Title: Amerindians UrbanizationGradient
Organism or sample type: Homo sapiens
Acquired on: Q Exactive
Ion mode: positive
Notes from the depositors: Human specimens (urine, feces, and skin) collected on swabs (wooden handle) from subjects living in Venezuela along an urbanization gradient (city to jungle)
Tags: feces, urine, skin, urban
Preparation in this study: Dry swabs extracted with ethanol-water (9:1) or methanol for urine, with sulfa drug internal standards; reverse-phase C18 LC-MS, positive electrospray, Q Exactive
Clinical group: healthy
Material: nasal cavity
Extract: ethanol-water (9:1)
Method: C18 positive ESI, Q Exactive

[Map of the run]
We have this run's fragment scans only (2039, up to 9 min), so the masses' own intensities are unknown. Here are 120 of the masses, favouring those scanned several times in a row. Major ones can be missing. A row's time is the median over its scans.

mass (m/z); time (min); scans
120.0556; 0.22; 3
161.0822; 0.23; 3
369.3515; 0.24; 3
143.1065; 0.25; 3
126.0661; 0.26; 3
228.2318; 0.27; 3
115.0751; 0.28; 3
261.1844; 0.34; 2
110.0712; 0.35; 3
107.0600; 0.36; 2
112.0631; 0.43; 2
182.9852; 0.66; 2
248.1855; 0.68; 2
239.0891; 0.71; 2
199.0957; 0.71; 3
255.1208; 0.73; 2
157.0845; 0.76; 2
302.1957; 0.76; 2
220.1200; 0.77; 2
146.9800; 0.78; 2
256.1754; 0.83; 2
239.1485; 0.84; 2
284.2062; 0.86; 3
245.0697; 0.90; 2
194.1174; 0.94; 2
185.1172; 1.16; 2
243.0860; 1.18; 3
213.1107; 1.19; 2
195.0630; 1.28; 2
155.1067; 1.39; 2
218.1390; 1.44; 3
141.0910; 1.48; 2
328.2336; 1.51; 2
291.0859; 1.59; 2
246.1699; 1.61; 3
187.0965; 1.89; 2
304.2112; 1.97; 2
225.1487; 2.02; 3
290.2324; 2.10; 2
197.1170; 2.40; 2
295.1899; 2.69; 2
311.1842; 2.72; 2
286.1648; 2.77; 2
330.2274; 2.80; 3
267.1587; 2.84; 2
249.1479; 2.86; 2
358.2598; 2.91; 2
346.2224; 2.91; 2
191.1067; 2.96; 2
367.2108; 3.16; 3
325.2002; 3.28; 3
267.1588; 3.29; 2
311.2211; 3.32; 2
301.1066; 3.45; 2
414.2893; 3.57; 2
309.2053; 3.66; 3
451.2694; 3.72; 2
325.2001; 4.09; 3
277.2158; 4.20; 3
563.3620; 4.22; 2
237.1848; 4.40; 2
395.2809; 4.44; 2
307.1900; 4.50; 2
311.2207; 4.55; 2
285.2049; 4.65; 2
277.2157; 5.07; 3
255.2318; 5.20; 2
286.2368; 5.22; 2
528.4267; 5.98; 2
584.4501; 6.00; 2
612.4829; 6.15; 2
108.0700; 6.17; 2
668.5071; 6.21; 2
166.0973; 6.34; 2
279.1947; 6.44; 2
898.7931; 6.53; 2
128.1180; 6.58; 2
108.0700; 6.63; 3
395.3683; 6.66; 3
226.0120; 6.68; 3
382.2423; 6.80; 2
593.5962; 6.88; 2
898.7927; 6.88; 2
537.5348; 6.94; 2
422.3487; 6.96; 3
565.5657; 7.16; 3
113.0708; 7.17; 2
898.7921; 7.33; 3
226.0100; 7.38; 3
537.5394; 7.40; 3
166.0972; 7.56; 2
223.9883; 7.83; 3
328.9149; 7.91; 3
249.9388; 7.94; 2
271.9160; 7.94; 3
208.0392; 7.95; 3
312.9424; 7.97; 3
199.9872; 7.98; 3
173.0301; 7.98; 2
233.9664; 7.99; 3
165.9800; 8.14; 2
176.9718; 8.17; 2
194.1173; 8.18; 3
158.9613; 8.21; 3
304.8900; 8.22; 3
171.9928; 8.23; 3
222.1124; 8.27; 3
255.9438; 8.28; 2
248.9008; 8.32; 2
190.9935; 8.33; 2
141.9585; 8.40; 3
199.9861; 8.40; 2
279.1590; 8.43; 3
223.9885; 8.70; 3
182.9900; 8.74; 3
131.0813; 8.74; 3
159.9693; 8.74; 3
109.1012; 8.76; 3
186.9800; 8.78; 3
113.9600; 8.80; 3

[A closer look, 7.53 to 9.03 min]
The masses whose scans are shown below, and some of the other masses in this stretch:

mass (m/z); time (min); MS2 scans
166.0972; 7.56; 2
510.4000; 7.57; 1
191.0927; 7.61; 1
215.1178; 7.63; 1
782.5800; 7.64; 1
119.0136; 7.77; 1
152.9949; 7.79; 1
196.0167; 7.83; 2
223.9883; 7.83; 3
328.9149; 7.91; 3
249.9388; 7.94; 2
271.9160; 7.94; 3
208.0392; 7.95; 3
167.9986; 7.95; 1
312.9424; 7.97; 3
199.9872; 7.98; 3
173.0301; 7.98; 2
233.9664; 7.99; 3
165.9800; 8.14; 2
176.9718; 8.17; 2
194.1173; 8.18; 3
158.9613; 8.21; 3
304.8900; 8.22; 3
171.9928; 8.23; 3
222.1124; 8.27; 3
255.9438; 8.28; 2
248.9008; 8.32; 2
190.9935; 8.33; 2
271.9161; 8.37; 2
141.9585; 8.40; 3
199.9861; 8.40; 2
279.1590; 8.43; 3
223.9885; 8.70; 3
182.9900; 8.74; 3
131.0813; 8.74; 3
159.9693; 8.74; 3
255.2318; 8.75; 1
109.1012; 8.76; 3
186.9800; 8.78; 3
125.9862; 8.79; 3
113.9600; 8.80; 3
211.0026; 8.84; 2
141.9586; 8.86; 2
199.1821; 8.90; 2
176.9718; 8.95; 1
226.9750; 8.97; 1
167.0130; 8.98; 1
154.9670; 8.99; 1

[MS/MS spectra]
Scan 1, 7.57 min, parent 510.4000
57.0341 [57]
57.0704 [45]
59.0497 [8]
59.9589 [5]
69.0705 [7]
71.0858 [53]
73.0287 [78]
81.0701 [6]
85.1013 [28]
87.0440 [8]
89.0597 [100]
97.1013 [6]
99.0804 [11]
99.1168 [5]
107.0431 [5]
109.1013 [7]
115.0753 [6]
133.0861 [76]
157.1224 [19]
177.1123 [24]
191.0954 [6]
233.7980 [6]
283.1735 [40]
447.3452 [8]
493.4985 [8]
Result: Likely formula C26H52O8 ([M+NH4]+, ion C26H56NO8+). A better scan would help confirm this.
Assigned peaks:
  57.0341 C3H5O+
  57.0704 C4H9+
  59.0497 C3H7O+
  69.0705 C5H9+
  71.0858 C5H11+
  73.0287 C3H5O2+
  81.0701 C6H9+
  85.1013 C6H13+
  87.0440 C4H7O2+
  89.0597 C4H9O2+
  97.1013 C7H13+
  99.0804 C6H11O+
  99.1168 C7H15+
  109.1013 C8H13+
  115.0753 C6H11O2+
  157.1224 C9H17O2+
  177.1123 C8H17O4+
Ranked candidates for C26H52O8 [M+NH4]+:
  CCCCCCCCCCCCCC(=O)OCCOCCOCCOCCOCCOCCO 0.25
  not listed 0.75

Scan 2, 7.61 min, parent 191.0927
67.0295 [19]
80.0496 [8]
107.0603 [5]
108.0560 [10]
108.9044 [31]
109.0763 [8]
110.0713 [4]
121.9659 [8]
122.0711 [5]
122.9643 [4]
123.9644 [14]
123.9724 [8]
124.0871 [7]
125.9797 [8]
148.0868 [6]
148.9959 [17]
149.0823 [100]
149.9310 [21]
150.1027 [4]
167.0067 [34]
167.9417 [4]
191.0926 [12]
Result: Likely formula C9H10N4O ([M+H]+, ion C9H11N4O+).
Assigned peaks:
  67.0295 C3H3N2+ (C6H8N2O lost)
  80.0496 C5H6N+ (C4H5N3O lost)
  107.0603 C6H7N2+ (C3H4N2O lost)
  108.0560 C5H6N3+ (C4H5NO lost)
  109.0763 C6H9N2+ (C3H2N2O lost)
  110.0713 C5H8N3+ (C4H3NO lost)
  122.0711 C6H8N3+ (C3H3NO lost)
  124.0871 C6H10N3+ (C3HNO lost)
  148.0868 C8H10N3+ (HNCO lost)
  149.0823 C7H9N4+ (C2H2O lost)
  191.0926 C9H11N4O+ (precursor)

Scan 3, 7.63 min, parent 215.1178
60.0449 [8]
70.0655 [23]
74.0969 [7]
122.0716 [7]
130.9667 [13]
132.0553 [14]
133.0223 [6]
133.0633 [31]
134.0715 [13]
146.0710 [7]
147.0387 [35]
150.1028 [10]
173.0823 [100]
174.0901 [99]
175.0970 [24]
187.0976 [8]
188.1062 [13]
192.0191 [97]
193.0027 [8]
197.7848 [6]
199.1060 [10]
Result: Precursor loses HCN to 188.1062. Fragments with one fitting formula: 146.0710 C8H8N3+, 74.0969 C4H12N+, 70.0655 C4H8N+, 60.0449 C2H6NO+. Commonly read as 70.0655 (proline immonium), though other structures fit.

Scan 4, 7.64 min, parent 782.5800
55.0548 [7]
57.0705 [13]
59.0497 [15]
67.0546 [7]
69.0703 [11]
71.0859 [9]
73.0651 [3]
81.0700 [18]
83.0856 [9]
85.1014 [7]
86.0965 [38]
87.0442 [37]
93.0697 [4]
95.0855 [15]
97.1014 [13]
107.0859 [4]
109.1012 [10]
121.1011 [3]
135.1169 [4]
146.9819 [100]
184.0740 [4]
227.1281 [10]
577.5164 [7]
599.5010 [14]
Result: Fragments with one fitting formula: 109.1012 C8H13+, 97.1014 C7H13+, 95.0855 C7H11+, 87.0442 C4H7O2+, 86.0965 C5H12N+, 85.1014 C6H13+, 83.0856 C6H11+, 81.0700 C6H9+, 71.0859 C5H11+, 69.0703 C5H9+, 67.0546 C5H7+, 59.0497 C3H7O+, 57.0705 C4H9+, 55.0548 C4H7+.

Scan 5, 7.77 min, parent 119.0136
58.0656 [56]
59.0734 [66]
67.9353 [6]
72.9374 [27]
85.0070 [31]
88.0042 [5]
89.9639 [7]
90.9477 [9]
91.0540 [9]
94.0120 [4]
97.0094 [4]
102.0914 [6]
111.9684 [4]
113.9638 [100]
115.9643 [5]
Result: Unassigned.

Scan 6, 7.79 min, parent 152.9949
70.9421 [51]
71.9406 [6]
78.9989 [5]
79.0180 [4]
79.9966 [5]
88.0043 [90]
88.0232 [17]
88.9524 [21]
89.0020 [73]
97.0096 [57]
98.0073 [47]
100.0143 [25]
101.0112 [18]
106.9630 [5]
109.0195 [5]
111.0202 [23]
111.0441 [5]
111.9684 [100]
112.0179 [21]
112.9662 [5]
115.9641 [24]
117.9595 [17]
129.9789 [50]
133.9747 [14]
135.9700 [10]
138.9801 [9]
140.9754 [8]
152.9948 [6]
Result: Reads as inorganic or metal-containing ion. A better scan would help confirm this.

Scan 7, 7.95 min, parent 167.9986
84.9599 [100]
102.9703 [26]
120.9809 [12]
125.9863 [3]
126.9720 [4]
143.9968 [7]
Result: Reads as inorganic or metal-containing ion.

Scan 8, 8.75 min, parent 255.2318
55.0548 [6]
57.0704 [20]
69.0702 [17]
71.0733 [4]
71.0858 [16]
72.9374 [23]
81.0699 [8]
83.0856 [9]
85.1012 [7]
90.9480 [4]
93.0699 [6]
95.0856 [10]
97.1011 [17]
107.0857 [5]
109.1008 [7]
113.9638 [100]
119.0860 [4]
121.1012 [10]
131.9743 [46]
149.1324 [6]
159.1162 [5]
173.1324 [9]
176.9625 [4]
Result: Composition C16H31O2+; not identified further. Much of the strong signal is not assigned to this ion.

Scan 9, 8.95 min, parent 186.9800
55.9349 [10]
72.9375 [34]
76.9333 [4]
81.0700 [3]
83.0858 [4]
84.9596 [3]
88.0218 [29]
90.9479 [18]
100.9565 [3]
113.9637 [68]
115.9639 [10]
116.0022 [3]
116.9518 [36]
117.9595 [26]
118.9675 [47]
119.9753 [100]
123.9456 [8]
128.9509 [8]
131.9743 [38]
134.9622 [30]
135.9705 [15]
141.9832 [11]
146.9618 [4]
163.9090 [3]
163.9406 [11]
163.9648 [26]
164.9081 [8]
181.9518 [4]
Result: Reads as inorganic or metal-containing ion.

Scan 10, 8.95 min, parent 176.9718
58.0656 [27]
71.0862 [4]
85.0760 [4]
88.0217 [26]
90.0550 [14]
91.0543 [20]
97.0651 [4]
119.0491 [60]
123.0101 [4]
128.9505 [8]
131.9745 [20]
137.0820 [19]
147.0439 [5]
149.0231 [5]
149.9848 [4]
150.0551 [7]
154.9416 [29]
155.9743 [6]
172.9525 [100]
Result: Likely iron adduct ion: FeC3H7NO4+.

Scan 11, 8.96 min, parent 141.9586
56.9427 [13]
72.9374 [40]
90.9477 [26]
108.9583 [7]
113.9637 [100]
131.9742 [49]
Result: Reads as inorganic or metal-containing ion.

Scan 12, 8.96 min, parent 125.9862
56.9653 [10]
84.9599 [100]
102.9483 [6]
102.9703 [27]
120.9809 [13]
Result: Likely calcium adduct ion: CaC3H4NO2+.

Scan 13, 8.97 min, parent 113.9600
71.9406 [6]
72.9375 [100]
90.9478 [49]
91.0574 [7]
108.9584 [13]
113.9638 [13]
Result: Reads as inorganic or metal-containing ion. A better scan would help confirm this.

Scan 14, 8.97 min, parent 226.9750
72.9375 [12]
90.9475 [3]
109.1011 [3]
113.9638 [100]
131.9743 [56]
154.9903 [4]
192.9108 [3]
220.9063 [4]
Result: Likely iron adduct ion: FeC6H7N2O4+.

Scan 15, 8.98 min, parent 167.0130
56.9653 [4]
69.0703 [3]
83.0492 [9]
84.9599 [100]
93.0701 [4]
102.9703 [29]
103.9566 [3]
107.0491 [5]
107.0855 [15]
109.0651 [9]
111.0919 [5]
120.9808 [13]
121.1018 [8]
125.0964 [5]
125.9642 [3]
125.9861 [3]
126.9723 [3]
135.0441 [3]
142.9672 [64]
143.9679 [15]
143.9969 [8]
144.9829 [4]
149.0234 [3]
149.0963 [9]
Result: Reads as inorganic or metal-containing ion. A better scan would help confirm this.

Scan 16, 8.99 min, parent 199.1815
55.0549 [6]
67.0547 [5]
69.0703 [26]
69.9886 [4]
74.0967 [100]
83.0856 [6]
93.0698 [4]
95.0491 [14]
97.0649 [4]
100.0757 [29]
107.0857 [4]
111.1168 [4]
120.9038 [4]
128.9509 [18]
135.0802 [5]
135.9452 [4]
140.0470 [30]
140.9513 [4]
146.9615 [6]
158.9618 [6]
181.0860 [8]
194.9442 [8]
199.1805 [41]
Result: Likely formula C11H22N2O ([M+H]+, ion C11H23N2O+).
Assigned peaks:
  55.0549 C4H7+ (C7H16N2O lost)
  67.0547 C5H7+ (C6H16N2O lost)
  69.0703 C5H9+ (C6H14N2O lost)
  74.0967 C4H12N+ (C7H11NO lost)
  83.0856 C6H11+ (C5H12N2O lost)
  93.0698 C7H9+
  95.0491 C6H7O+
  100.0757 C5H10NO+ (C6H13N lost)
  107.0857 C8H11+
  111.1168 C8H15+ (C3H8N2O lost)
  199.1805 C11H23N2O+ (precursor)
Ranked candidates for C11H22N2O [M+H]+:
  3-cyclohexyl-1,1-diethylurea, CCN(CC)C(=O)NC1CCCCC1 0.14
  not listed 0.86

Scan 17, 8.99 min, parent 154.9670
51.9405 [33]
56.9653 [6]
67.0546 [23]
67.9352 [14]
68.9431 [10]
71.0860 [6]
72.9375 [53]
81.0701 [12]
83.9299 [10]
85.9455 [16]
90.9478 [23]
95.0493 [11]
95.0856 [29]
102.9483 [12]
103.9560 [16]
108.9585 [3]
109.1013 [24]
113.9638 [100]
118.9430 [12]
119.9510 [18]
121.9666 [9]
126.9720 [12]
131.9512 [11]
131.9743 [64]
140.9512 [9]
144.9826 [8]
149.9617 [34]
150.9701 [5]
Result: Reads as inorganic or metal-containing ion.

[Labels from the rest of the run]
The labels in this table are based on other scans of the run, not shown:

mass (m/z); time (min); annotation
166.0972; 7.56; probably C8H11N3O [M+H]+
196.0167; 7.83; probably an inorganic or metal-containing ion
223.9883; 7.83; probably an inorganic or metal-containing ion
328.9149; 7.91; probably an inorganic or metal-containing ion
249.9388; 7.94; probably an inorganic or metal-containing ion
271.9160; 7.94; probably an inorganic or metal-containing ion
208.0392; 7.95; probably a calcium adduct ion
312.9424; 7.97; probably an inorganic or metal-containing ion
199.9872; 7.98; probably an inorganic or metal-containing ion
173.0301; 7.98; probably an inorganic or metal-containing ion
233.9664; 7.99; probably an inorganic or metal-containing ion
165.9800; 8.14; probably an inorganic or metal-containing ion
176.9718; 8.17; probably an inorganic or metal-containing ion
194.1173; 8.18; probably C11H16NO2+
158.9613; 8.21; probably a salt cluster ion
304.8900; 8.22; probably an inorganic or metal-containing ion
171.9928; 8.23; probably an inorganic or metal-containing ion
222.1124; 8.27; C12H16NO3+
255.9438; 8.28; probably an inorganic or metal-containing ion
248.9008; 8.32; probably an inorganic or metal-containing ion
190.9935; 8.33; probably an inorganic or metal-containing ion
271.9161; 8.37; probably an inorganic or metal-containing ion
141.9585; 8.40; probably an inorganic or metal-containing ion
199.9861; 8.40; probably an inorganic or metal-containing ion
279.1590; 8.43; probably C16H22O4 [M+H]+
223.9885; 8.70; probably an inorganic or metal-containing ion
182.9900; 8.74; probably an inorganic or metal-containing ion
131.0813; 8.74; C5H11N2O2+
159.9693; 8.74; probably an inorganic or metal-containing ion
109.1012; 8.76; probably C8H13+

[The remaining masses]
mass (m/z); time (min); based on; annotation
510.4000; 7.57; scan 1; probably C26H52O8 [M+NH4]+
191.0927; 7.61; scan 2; probably C9H10N4O [M+H]+
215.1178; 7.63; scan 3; unlabelled
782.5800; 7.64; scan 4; unlabelled
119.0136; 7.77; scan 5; unlabelled
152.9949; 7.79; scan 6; probably an inorganic or metal-containing ion
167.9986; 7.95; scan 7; probably an inorganic or metal-containing ion
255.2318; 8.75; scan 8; probably C16H31O2+ (the spectrum may be mixed)
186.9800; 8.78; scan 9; probably an inorganic or metal-containing ion
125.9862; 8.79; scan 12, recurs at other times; probably a calcium adduct ion (perhaps background, or a peak's tail)
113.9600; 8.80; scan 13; probably an inorganic or metal-containing ion
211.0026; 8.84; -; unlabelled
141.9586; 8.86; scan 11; probably an inorganic or metal-containing ion
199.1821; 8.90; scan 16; probably C11H22N2O [M+H]+
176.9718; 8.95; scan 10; probably an iron adduct ion
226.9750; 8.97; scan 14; probably an iron adduct ion
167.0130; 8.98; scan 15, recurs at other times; probably an inorganic or metal-containing ion (perhaps background, or a peak's tail)
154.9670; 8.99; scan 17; probably an inorganic or metal-containing ion